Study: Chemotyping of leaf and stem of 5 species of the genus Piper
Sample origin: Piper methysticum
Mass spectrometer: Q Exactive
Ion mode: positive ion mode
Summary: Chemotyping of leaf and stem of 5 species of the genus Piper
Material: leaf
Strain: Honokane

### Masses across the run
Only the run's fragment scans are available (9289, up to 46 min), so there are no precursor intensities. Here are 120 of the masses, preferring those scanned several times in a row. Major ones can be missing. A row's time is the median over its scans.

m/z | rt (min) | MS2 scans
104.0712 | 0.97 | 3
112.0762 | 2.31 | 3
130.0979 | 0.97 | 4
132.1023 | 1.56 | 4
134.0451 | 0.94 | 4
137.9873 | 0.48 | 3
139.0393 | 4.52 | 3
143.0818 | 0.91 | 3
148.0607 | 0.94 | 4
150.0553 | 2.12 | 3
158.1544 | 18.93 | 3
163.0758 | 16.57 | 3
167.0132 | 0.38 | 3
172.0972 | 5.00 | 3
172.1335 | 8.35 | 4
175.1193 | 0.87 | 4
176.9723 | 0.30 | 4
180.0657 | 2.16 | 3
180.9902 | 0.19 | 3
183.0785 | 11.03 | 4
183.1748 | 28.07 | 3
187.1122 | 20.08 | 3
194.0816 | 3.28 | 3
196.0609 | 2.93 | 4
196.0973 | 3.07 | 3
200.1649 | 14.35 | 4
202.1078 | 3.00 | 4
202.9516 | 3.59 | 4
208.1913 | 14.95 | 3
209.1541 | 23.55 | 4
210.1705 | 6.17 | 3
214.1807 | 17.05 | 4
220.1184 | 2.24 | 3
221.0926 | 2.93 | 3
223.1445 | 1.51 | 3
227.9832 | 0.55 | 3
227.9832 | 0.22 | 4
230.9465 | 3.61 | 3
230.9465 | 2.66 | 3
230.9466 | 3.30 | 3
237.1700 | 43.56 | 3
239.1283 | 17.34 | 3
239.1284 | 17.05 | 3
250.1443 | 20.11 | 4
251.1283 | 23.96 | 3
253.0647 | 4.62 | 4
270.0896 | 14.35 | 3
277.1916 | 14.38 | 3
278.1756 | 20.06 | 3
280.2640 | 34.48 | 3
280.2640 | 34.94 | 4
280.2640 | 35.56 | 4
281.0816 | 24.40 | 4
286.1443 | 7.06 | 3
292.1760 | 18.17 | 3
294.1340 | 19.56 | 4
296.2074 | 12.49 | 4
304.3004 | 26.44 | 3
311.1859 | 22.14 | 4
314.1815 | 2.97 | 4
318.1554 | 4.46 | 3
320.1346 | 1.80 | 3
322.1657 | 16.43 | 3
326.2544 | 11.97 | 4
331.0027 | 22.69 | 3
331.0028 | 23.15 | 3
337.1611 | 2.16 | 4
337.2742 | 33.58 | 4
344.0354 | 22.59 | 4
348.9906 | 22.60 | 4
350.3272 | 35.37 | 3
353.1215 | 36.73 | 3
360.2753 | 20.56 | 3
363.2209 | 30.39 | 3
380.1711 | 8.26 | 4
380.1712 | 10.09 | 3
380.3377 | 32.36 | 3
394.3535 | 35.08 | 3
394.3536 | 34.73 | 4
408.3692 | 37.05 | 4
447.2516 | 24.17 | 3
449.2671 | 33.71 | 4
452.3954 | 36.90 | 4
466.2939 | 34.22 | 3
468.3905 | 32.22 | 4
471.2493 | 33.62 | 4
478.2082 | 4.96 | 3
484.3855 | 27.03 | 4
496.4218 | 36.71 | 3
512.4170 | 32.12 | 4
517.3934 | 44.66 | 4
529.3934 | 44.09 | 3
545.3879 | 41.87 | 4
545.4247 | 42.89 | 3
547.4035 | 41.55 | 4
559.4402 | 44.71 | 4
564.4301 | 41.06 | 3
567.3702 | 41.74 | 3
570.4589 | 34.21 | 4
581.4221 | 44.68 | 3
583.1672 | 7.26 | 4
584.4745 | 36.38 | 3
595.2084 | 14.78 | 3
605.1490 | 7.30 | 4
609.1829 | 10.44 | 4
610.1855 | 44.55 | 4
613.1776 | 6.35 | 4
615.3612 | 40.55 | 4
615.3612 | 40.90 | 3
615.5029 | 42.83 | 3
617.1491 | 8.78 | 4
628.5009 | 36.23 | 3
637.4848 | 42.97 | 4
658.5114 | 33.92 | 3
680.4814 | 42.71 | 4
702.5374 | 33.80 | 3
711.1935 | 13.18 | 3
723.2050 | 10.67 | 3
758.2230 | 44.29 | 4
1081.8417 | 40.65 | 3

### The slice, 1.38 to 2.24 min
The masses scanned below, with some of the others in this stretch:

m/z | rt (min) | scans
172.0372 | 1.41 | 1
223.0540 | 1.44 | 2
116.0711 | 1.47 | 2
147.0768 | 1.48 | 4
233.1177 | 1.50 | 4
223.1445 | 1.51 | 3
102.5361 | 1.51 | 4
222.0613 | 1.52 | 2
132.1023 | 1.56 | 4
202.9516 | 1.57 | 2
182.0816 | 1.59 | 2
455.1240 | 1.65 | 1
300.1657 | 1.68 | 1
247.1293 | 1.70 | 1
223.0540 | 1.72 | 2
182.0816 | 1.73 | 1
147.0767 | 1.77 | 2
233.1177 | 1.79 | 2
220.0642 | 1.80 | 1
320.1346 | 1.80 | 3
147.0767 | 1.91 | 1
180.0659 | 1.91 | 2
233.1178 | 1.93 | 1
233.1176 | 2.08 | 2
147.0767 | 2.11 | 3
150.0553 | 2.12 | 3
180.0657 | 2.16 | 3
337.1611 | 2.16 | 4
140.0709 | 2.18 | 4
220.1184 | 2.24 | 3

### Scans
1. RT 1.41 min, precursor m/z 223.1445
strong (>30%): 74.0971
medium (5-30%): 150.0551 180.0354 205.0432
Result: The ion is C12H19N2O2+.
Peak assignments:
- m/z 74.0971 C4H12N+
- m/z 150.0551 C8H8NO2+ loss of C4H11N

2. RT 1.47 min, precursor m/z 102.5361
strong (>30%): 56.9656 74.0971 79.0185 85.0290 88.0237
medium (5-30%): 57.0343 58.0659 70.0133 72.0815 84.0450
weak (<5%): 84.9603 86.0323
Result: Unassigned.

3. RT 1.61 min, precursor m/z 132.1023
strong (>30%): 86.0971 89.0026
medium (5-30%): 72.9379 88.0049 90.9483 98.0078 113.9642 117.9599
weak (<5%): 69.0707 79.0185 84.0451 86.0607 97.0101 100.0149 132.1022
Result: Likely formula C6H13NO2 ([M+H]+, ion C6H14NO2+). Likely class: Carboxylic acids and derivatives.
Candidates for C6H13NO2 [M+H]+, with the chance of each:
- Leucine, CC(C)CC(N)C(=O)O (0.13)
- Isoleucine, CCC(C)C(N)C(=O)O (0.06)
- Norleucine, CCCCC(N)C(=O)O (0.04)
- not listed (0.77)
Peak assignments:
- m/z 84.0451 C4H6NO+
- m/z 86.0971 C5H12N+ loss of CH2O2
- m/z 132.1022 C6H14NO2+ (precursor)

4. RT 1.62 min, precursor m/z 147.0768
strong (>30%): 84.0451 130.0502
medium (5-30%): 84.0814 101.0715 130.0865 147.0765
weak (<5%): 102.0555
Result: Putatively Glutamine (C5H10N2O3, [M+H]+): NC(=O)CCC(N)C(=O)O Isomers are not excluded. Belongs to Organic acids and derivatives / Carboxylic acids and derivatives.
Peak assignments:
- m/z 84.0451 C4H6NO+ loss of CH5NO2
- m/z 101.0715 C4H9N2O+ loss of CH2O2
- m/z 102.0555 C4H8NO2+ loss of CH3NO
- m/z 130.0502 C5H8NO3+ loss of NH3
- m/z 147.0765 C5H11N2O3+ (precursor)

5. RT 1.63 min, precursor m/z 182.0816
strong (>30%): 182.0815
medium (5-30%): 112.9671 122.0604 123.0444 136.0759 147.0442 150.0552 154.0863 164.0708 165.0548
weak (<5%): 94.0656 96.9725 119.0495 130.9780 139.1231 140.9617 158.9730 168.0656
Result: Likely formula C9H11NO3 ([M+H]+, ion C9H12NO3+).
Peak assignments:
- m/z 94.0656 C6H8N+ loss of C3H4O3
- m/z 119.0495 C8H7O+ loss of CH5NO2
- m/z 122.0604 C7H8NO+ loss of C2H4O2
- m/z 123.0444 C7H7O2+ loss of C2H5NO
- m/z 136.0759 C8H10NO+ loss of CH2O2
- m/z 147.0442 C9H7O2+ loss of H2O + NH3
- m/z 150.0552 C8H8NO2+ loss of CH4O
- m/z 154.0863 C8H12NO2+ loss of CO
- m/z 164.0708 C9H10NO2+ loss of H2O
- m/z 165.0548 C9H9O3+ loss of NH3
- m/z 168.0656 C8H10NO3+ loss of CH2
- m/z 182.0815 C9H12NO3+ (precursor)

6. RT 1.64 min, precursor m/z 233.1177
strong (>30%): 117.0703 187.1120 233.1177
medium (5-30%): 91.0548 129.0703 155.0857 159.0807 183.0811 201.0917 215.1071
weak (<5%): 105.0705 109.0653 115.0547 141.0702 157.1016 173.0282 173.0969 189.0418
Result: [M+H]+ of Dihydrokavain (C14H16O3); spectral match. COC1=CC(=O)OC(CCc2ccccc2)C1. (Phenylpropanoids and polyketides > Kavalactones).
Peak assignments:
- m/z 91.0548 C7H7+ benzyl/tropylium
- m/z 105.0705 C8H9+
- m/z 109.0653 C7H9O+
- m/z 115.0547 C9H7+
- m/z 117.0703 C9H9+
- m/z 129.0703 C10H9+
- m/z 141.0702 C11H9+ loss of C3H8O3
- m/z 155.0857 C12H11+ loss of C2H6O3
- m/z 157.1016 C12H13+ loss of C2H4O3
- m/z 159.0807 C11H11O+ loss of C3H6O2
- m/z 173.0969 C12H13O+ loss of C2H4O2
- m/z 183.0811 C13H11O+
- m/z 187.1120 C13H15O+ loss of CH2O2
- m/z 201.0917 C13H13O2+ loss of CH4O
- m/z 215.1071 C14H15O2+ loss of H2O
- m/z 233.1177 C14H17O3+ (precursor)

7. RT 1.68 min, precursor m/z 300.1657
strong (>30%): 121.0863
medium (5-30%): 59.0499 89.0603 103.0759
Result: Likely formula C11H22O8 ([M+NH4]+, ion C11H26NO8+).
Candidates for C11H22O8 [M+NH4]+, with the chance of each:
- COCCOCCOC1OC(CO)C(O)C(O)C1O (in silico) (0.18)
- not listed (0.82)
Peak assignments:
- m/z 59.0499 C3H7O+
- m/z 89.0603 C4H9O2+
- m/z 103.0759 C5H11O2+
- m/z 121.0863 C5H13O3+

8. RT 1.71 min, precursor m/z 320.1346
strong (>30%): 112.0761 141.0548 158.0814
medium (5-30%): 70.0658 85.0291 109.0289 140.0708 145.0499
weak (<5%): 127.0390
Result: The ion is C13H22NO8+. Likely class: Carboxylic acids and derivatives.
Peak assignments:
- m/z 70.0658 C4H8N+
- m/z 85.0291 C4H5O2+
- m/z 109.0289 C6H5O2+
- m/z 112.0761 C6H10NO+
- m/z 140.0708 C7H10NO2+
- m/z 141.0548 C7H9O3+
- m/z 145.0499 C6H9O4+
- m/z 158.0814 C7H12NO3+

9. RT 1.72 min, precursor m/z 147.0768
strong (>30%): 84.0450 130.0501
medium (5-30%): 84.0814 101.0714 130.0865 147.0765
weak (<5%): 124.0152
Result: Neutral formula C5H10N2O3 ([M+H]+); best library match Glutamine, SMILES NC(=O)CCC(N)C(=O)O. Stereochemistry is not determined.
Peak assignments:
- m/z 84.0450 C4H6NO+ loss of CH5NO2
- m/z 101.0714 C4H9N2O+ loss of CH2O2
- m/z 130.0501 C5H8NO3+ loss of NH3
- m/z 147.0765 C5H11N2O3+ (precursor)

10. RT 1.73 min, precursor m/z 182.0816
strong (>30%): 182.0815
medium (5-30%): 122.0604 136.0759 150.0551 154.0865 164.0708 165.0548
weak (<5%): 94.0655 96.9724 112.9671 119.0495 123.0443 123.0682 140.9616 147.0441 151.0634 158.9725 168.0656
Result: Likely formula C9H11NO3 ([M+H]+, ion C9H12NO3+).
Candidates for C9H11NO3 [M+H]+, with the chance of each:
- Tyrosine, NC(Cc1ccc(O)cc1)C(=O)O (0.26)
- 3-(3-amino-4-hydroxyphenyl)propanoic acid, Nc1cc(CCC(=O)O)ccc1O (0.04)
- not listed (0.70)
Peak assignments:
- m/z 94.0655 C6H8N+ loss of C3H4O3
- m/z 119.0495 C8H7O+ loss of CH5NO2
- m/z 122.0604 C7H8NO+ loss of C2H4O2
- m/z 123.0443 C7H7O2+ loss of C2H5NO
- m/z 136.0759 C8H10NO+ loss of CH2O2
- m/z 147.0441 C9H7O2+ loss of H2O + NH3
- m/z 150.0551 C8H8NO2+ loss of CH4O
- m/z 154.0865 C8H12NO2+ loss of CO
- m/z 164.0708 C9H10NO2+ loss of H2O
- m/z 165.0548 C9H9O3+ loss of NH3
- m/z 168.0656 C8H10NO3+ loss of CH2
- m/z 182.0815 C9H12NO3+ (precursor)

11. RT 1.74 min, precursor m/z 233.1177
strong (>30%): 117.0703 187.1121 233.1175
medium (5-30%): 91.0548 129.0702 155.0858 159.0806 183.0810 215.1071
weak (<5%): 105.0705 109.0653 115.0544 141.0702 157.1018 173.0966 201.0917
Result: Neutral formula C14H16O3 ([M+H]+); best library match Dihydrokavain, SMILES COC1=CC(=O)OC(CCc2ccccc2)C1. A positional isomer or stereoisomer could give the same spectrum.
Peak assignments:
- m/z 91.0548 C7H7+ benzyl/tropylium
- m/z 105.0705 C8H9+
- m/z 109.0653 C7H9O+
- m/z 115.0544 C9H7+
- m/z 117.0703 C9H9+
- m/z 129.0702 C10H9+
- m/z 141.0702 C11H9+ loss of C3H8O3
- m/z 155.0858 C12H11+ loss of C2H6O3
- m/z 157.1018 C12H13+ loss of C2H4O3
- m/z 159.0806 C11H11O+ loss of C3H6O2
- m/z 173.0966 C12H13O+ loss of C2H4O2
- m/z 183.0810 C13H11O+
- m/z 187.1121 C13H15O+ loss of CH2O2
- m/z 201.0917 C13H13O2+ loss of CH4O
- m/z 215.1071 C14H15O2+ loss of H2O
- m/z 233.1175 C14H17O3+ (precursor)

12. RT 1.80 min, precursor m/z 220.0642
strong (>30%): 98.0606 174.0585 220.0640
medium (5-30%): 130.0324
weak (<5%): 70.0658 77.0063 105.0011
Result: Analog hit: a known compound | CC12CCC(=O)N1C(C(=O)O)CS2 | [M+H]+ | delta +18.0106 | +H2O. Ion formula C8H14NO4S+. The formula is firmer than the structure.
Peak assignments:
- m/z 70.0658 C4H8N+
- m/z 77.0063 C2H5OS+
- m/z 98.0606 C5H8NO+
- m/z 105.0011 C3H5O2S+
- m/z 174.0585 C7H12NO2S+ loss of CH2O2
- m/z 220.0640 C8H14NO4S+ (precursor)

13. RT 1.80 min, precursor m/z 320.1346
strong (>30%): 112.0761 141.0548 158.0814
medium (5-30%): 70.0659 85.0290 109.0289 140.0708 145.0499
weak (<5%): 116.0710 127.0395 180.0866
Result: The ion is C13H22NO8+. Likely class: Carboxylic acids and derivatives.
Peak assignments:
- m/z 70.0659 C4H8N+
- m/z 85.0290 C4H5O2+
- m/z 109.0289 C6H5O2+
- m/z 112.0761 C6H10NO+
- m/z 116.0710 C5H10NO2+
- m/z 127.0395 C6H7O3+
- m/z 140.0708 C7H10NO2+
- m/z 141.0548 C7H9O3+
- m/z 145.0499 C6H9O4+
- m/z 158.0814 C7H12NO3+

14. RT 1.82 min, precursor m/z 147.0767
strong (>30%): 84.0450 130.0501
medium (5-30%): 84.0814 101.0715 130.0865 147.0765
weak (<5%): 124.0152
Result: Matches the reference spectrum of Glutamine. Formula C5H10N2O3, ion [M+H]+, structure NC(=O)CCC(N)C(=O)O. No standard was run, so an isomer is possible. (Organic acids and derivatives > Carboxylic acids and derivatives).
Peak assignments:
- m/z 84.0450 C4H6NO+ loss of CH5NO2
- m/z 101.0715 C4H9N2O+ loss of CH2O2
- m/z 130.0501 C5H8NO3+ loss of NH3
- m/z 147.0765 C5H11N2O3+ (precursor)

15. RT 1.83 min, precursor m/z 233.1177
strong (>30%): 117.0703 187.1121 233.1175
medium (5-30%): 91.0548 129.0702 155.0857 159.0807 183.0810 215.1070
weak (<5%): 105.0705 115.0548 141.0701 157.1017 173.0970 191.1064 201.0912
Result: Neutral formula C14H16O3 ([M+H]+); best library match Dihydrokavain, SMILES COC1=CC(=O)OC(CCc2ccccc2)C1. Isomers are not excluded.
Peak assignments:
- m/z 91.0548 C7H7+ benzyl/tropylium
- m/z 105.0705 C8H9+
- m/z 115.0548 C9H7+
- m/z 117.0703 C9H9+
- m/z 129.0702 C10H9+
- m/z 141.0701 C11H9+ loss of C3H8O3
- m/z 155.0857 C12H11+ loss of C2H6O3
- m/z 157.1017 C12H13+ loss of C2H4O3
- m/z 159.0807 C11H11O+ loss of C3H6O2
- m/z 173.0970 C12H13O+ loss of C2H4O2
- m/z 183.0810 C13H11O+
- m/z 187.1121 C13H15O+ loss of CH2O2
- m/z 191.1064 C12H15O2+ loss of C2H2O
- m/z 201.0912 C13H13O2+ loss of CH4O
- m/z 215.1070 C14H15O2+ loss of H2O
- m/z 233.1175 C14H17O3+ (precursor)

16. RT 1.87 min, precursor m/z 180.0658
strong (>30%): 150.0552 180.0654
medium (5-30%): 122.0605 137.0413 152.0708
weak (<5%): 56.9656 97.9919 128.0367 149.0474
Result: The ion is C9H10NO3+.
Peak assignments:
- m/z 122.0605 C7H8NO+ loss of C2H2O2
- m/z 150.0552 C8H8NO2+ loss of CH2O
- m/z 152.0708 C8H10NO2+ loss of CO
- m/z 180.0654 C9H10NO3+ (precursor)

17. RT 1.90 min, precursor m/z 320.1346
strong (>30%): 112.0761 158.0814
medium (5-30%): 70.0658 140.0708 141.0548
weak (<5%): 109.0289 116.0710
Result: The ion is C13H22NO8+.
Peak assignments:
- m/z 70.0658 C4H8N+
- m/z 109.0289 C6H5O2+
- m/z 112.0761 C6H10NO+
- m/z 116.0710 C5H10NO2+
- m/z 140.0708 C7H10NO2+
- m/z 141.0548 C7H9O3+
- m/z 158.0814 C7H12NO3+

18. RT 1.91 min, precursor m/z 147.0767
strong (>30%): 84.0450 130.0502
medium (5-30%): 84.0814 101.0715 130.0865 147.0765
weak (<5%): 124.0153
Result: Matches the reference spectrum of Glutamine. Formula C5H10N2O3, ion [M+H]+, structure NC(=O)CCC(N)C(=O)O. No standard was run, so an isomer is possible.
Peak assignments:
- m/z 84.0450 C4H6NO+ loss of CH5NO2
- m/z 101.0715 C4H9N2O+ loss of CH2O2
- m/z 130.0502 C5H8NO3+ loss of NH3
- m/z 147.0765 C5H11N2O3+ (precursor)

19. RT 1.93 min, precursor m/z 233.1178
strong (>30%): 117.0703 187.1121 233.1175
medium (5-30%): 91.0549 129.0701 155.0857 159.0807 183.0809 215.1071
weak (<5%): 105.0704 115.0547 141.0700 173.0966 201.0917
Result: C14H16O3, seen as [M+H]+. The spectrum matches Dihydrokavain, COC1=CC(=O)OC(CCc2ccccc2)C1 (MSI level 2). Regioisomers cannot be ruled out by MS2.
Peak assignments:
- m/z 91.0549 C7H7+ benzyl/tropylium
- m/z 105.0704 C8H9+
- m/z 115.0547 C9H7+
- m/z 117.0703 C9H9+
- m/z 129.0701 C10H9+
- m/z 141.0700 C11H9+ loss of C3H8O3
- m/z 155.0857 C12H11+ loss of C2H6O3
- m/z 159.0807 C11H11O+ loss of C3H6O2
- m/z 173.0966 C12H13O+ loss of C2H4O2
- m/z 183.0809 C13H11O+
- m/z 187.1121 C13H15O+ loss of CH2O2
- m/z 201.0917 C13H13O2+ loss of CH4O
- m/z 215.1071 C14H15O2+ loss of H2O
- m/z 233.1175 C14H17O3+ (precursor)

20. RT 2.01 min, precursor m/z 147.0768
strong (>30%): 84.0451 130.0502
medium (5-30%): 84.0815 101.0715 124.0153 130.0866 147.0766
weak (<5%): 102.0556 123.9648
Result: Putatively Glutamine (C5H10N2O3, [M+H]+): NC(=O)CCC(N)C(=O)O.
Peak assignments:
- m/z 84.0451 C4H6NO+ loss of CH5NO2
- m/z 101.0715 C4H9N2O+ loss of CH2O2
- m/z 102.0556 C4H8NO2+ loss of CH3NO
- m/z 130.0502 C5H8NO3+ loss of NH3
- m/z 147.0766 C5H11N2O3+ (precursor)

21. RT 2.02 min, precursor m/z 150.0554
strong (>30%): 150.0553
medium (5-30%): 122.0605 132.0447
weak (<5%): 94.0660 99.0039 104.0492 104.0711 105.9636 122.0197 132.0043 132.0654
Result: The ion is C8H8NO2+.
Candidates for C8H7NO2 [M+H]+, with the chance of each:
- 3H-indole-2,3-diol, OC1=Nc2ccccc2C1O (0.16)
- 2-oxo-N-phenylacetamide, O=CC(=O)Nc1ccccc1 (0.04)
- not listed (0.80)
Peak assignments:
- m/z 94.0660 C6H8N+ loss of C2O2
- m/z 104.0492 C7H6N+ loss of CH2O2
- m/z 122.0605 C7H8NO+ loss of CO
- m/z 132.0447 C8H6NO+ loss of H2O
- m/z 150.0553 C8H8NO2+ (precursor)

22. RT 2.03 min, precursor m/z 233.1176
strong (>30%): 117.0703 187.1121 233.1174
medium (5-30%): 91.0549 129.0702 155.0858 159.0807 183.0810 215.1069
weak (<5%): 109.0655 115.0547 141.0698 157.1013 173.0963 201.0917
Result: Level 2: Dihydrokavain | C14H16O3 | [M+H]+ | COC1=CC(=O)OC(CCc2ccccc2)C1. Belongs to Phenylpropanoids and polyketides / Kavalactones.
Peak assignments:
- m/z 91.0549 C7H7+ benzyl/tropylium
- m/z 109.0655 C7H9O+
- m/z 115.0547 C9H7+
- m/z 117.0703 C9H9+
- m/z 129.0702 C10H9+
- m/z 141.0698 C11H9+ loss of C3H8O3
- m/z 155.0858 C12H11+ loss of C2H6O3
- m/z 157.1013 C12H13+ loss of C2H4O3
- m/z 159.0807 C11H11O+ loss of C3H6O2
- m/z 173.0963 C12H13O+ loss of C2H4O2
- m/z 183.0810 C13H11O+
- m/z 187.1121 C13H15O+ loss of CH2O2
- m/z 201.0917 C13H13O2+ loss of CH4O
- m/z 215.1069 C14H15O2+ loss of H2O
- m/z 233.1174 C14H17O3+ (precursor)

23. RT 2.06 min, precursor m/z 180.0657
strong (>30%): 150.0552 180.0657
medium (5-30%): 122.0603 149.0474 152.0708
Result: The ion is C9H10NO3+.
Peak assignments:
- m/z 122.0603 C7H8NO+ loss of C2H2O2
- m/z 150.0552 C8H8NO2+ loss of CH2O
- m/z 152.0708 C8H10NO2+ loss of CO
- m/z 180.0657 C9H10NO3+ (precursor)

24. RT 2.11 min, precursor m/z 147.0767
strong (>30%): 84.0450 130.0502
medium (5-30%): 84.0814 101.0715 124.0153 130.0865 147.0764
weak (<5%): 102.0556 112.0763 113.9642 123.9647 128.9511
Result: Glutamine, C5H10N2O3, [M+H]+, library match (level 2). SMILES NC(=O)CCC(N)C(=O)O Isomers are not excluded.
Peak assignments:
- m/z 84.0450 C4H6NO+ loss of CH5NO2
- m/z 101.0715 C4H9N2O+ loss of CH2O2
- m/z 102.0556 C4H8NO2+ loss of CH3NO
- m/z 130.0502 C5H8NO3+ loss of NH3
- m/z 147.0764 C5H11N2O3+ (precursor)

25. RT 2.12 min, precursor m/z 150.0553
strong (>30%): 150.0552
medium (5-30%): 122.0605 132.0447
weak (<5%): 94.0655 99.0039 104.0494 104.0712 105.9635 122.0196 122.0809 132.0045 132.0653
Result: The ion is C8H8NO2+.
Candidates for C8H7NO2 [M+H]+, with the chance of each:
- 3H-indole-2,3-diol, OC1=Nc2ccccc2C1O (0.16)
- 2-oxo-N-phenylacetamide, O=CC(=O)Nc1ccccc1 (0.04)
- not listed (0.80)
Peak assignments:
- m/z 94.0655 C6H8N+ loss of C2O2
- m/z 104.0494 C7H6N+ loss of CH2O2
- m/z 122.0605 C7H8NO+ loss of CO
- m/z 132.0447 C8H6NO+ loss of H2O
- m/z 150.0552 C8H8NO2+ (precursor)

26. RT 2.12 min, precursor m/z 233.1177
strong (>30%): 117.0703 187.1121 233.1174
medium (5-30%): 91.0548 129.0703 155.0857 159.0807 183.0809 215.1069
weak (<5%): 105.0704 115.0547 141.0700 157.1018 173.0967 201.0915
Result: Putatively Dihydrokavain (C14H16O3, [M+H]+): C1=C(OC)CC(CCc2ccccc2)OC1=O Regioisomers cannot be ruled out by MS2.
Peak assignments:
- m/z 91.0548 C7H7+ benzyl/tropylium
- m/z 105.0704 C8H9+
- m/z 115.0547 C9H7+
- m/z 117.0703 C9H9+
- m/z 129.0703 C10H9+
- m/z 141.0700 C11H9+ loss of C3H8O3
- m/z 155.0857 C12H11+ loss of C2H6O3
- m/z 157.1018 C12H13+ loss of C2H4O3
- m/z 159.0807 C11H11O+ loss of C3H6O2
- m/z 173.0967 C12H13O+ loss of C2H4O2
- m/z 183.0809 C13H11O+
- m/z 187.1121 C13H15O+ loss of CH2O2
- m/z 201.0915 C13H13O2+ loss of CH4O
- m/z 215.1069 C14H15O2+ loss of H2O
- m/z 233.1174 C14H17O3+ (precursor)

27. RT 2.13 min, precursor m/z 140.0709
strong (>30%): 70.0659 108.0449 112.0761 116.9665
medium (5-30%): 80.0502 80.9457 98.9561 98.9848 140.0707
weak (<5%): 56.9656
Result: The ion is C7H10NO2+.
Candidates for C7H11NO3 [M+H-H2O]+, with the chance of each:
- N-acetylproline, CC(=O)N1CCCC1C(=O)O (0.21)
- not listed (0.79)
Peak assignments:
- m/z 70.0659 C4H8N+ loss of C3H2O2
- m/z 80.0502 C5H6N+ loss of C2H4O2
- m/z 108.0449 C6H6NO+ loss of CH4O
- m/z 112.0761 C6H10NO+ loss of CO
- m/z 140.0707 C7H10NO2+ (precursor)

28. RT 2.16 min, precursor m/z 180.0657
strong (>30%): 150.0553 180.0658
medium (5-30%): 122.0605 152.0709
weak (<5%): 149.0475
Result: The ion is C9H10NO3+.
Peak assignments:
- m/z 122.0605 C7H8NO+ loss of C2H2O2
- m/z 150.0553 C8H8NO2+ loss of CH2O
- m/z 152.0709 C8H10NO2+ loss of CO
- m/z 180.0658 C9H10NO3+ (precursor)

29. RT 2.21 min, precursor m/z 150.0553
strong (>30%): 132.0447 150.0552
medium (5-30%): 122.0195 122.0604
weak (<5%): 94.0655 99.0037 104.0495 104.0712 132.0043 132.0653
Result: The ion is C8H8NO2+.
Candidates for C8H7NO2 [M+H]+, with the chance of each:
- 3H-indole-2,3-diol, OC1=Nc2ccccc2C1O (0.16)
- 2-oxo-N-phenylacetamide, O=CC(=O)Nc1ccccc1 (0.04)
- not listed (0.80)
Peak assignments:
- m/z 104.0495 C7H6N+ loss of CH2O2
- m/z 122.0604 C7H8NO+ loss of CO
- m/z 132.0447 C8H6NO+ loss of H2O
- m/z 150.0552 C8H8NO2+ (precursor)

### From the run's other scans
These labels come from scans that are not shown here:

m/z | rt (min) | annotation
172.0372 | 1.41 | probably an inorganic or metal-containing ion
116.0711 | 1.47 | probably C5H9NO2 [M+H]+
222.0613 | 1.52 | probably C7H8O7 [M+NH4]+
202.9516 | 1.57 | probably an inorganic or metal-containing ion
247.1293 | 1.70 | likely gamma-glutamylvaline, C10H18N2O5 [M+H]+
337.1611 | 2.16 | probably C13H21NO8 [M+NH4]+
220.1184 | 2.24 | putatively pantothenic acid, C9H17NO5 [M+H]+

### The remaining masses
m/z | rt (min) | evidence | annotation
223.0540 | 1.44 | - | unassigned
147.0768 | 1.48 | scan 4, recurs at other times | putatively Glutamine, C5H10N2O3 [M+H]+ (perhaps background, or a peak's tail)
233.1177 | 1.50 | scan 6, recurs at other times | putatively Dihydrokavain, C14H16O3 [M+H]+ (perhaps background, or a peak's tail)
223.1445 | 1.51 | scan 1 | C12H19N2O2+
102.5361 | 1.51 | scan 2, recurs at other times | unassigned (perhaps background, or a peak's tail)
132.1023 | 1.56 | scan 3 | probably C6H13NO2 [M+H]+
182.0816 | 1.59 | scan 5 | probably C9H11NO3 [M+H]+
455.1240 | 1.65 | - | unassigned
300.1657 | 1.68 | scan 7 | probably C11H22O8 [M+NH4]+
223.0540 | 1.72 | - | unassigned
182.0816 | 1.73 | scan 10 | probably C9H11NO3 [M+H]+
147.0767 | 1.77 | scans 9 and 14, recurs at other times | putatively Glutamine, C5H10N2O3 [M+H]+ (perhaps background, or a peak's tail)
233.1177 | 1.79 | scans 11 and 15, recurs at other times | putatively Dihydrokavain, C14H16O3 [M+H]+ (perhaps background, or a peak's tail)
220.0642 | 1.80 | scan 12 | C8H14NO4S+
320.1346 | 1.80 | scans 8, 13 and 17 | C13H22NO8+
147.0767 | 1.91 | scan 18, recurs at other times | putatively Glutamine, C5H10N2O3 [M+H]+ (perhaps background, or a peak's tail)
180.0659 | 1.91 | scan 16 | C9H10NO3+
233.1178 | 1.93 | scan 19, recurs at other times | putatively Dihydrokavain, C14H16O3 [M+H]+ (perhaps background, or a peak's tail)
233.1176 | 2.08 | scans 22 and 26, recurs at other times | putatively Dihydrokavain, C14H16O3 [M+H]+ (perhaps background, or a peak's tail)
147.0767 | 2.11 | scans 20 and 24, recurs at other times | putatively Glutamine, C5H10N2O3 [M+H]+ (perhaps background, or a peak's tail)
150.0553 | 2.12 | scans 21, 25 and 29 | C8H8NO2+
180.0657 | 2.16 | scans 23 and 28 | C9H10NO3+
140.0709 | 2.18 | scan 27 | C7H10NO2+